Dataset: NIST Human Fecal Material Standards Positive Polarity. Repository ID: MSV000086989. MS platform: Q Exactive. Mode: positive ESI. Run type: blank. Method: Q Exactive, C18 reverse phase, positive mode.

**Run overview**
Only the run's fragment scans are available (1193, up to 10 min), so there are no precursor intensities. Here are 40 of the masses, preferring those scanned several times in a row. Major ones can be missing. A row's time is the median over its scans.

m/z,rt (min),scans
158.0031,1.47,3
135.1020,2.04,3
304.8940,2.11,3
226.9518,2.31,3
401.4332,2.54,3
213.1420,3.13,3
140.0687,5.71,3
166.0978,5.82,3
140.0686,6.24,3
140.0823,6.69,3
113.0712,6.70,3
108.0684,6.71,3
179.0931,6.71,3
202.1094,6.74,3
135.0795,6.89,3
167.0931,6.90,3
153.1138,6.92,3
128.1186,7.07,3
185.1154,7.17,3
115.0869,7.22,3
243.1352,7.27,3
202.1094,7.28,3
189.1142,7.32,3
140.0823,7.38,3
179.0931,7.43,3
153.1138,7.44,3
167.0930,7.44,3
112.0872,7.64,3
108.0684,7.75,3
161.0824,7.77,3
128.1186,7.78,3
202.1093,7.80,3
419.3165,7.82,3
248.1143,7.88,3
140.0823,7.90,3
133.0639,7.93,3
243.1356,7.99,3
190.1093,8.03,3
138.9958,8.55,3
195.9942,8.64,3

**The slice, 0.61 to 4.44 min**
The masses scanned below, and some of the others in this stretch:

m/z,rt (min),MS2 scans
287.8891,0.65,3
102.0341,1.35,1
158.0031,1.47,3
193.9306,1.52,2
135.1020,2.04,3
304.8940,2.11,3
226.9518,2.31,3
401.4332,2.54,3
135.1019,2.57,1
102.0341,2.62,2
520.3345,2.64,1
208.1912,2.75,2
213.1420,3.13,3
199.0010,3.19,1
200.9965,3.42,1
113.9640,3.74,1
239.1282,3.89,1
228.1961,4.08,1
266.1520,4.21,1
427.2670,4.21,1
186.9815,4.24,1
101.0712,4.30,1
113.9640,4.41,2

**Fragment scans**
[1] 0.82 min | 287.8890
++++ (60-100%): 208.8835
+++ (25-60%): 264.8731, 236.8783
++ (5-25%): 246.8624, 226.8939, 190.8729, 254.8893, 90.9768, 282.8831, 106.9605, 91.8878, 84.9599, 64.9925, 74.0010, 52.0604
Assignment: Reads as inorganic or metal-containing ion.

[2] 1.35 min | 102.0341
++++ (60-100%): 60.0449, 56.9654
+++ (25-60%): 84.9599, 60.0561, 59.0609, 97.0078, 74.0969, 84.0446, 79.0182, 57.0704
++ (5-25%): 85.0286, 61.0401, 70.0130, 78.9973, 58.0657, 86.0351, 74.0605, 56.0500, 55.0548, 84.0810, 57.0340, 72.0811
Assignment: No confident match or formula.

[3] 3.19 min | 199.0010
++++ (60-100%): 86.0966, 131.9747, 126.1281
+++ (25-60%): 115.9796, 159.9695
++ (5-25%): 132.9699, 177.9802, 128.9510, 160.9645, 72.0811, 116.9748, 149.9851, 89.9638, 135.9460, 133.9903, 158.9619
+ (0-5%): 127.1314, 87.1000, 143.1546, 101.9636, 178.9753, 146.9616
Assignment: Reads as inorganic or metal-containing ion.

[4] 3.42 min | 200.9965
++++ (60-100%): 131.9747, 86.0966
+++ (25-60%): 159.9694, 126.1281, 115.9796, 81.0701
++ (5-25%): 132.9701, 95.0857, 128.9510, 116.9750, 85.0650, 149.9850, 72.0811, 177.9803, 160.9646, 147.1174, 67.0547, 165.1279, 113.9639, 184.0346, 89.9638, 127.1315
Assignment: Reads as inorganic or metal-containing ion.

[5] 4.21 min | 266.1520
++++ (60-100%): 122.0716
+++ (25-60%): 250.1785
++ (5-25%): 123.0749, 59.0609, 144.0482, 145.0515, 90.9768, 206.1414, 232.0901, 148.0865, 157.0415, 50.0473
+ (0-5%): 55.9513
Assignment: Best ion formula, uncertain: C13H25KNO2+. Another ion of the same compound would help confirm this.

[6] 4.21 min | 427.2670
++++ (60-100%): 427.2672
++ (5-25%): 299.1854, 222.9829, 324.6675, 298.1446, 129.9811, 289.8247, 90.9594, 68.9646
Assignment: The ion is C21H40NaO7+. Another ion of the same compound would help confirm this.

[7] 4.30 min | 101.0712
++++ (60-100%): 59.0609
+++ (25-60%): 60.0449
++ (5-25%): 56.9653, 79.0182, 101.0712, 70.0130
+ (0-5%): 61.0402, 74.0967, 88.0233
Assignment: Best ion formula, uncertain: C4H9N2O+.
Fragment ions:
- 59.0609 C2H7N2+
- 60.0449 C2H6NO+
- 101.0712 C4H9N2O+ (precursor)

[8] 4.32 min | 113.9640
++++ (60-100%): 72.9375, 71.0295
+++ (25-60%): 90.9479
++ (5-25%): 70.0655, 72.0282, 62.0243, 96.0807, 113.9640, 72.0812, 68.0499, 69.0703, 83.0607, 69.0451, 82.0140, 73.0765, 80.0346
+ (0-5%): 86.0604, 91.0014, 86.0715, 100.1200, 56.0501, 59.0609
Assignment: Reads as iron adduct ion (FeC2H4NO+). This scan alone may not settle the call.

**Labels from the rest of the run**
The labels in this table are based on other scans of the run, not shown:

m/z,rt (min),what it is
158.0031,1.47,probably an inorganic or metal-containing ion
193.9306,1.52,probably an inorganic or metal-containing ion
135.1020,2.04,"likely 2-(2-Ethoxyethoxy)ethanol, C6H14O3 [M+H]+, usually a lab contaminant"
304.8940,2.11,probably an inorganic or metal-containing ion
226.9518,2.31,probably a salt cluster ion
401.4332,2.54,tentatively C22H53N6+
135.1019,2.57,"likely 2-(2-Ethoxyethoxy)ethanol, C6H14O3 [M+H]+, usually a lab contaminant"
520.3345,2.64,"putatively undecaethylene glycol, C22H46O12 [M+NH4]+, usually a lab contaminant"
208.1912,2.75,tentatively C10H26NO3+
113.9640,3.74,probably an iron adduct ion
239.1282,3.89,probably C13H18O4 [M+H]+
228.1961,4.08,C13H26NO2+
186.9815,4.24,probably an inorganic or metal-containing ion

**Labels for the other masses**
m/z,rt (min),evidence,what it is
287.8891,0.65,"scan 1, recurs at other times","probably an inorganic or metal-containing ion (perhaps background, or a peak's tail)"
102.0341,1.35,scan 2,unknown
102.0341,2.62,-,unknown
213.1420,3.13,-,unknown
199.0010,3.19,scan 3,probably an inorganic or metal-containing ion
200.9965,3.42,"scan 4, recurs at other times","probably an inorganic or metal-containing ion (perhaps background, or a peak's tail)"
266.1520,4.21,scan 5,tentatively C13H25KNO2+
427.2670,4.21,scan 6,probably C21H40NaO7+
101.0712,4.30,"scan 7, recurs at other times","tentatively C4H9N2O+ (perhaps background, or a peak's tail)"
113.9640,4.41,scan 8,probably an iron adduct ion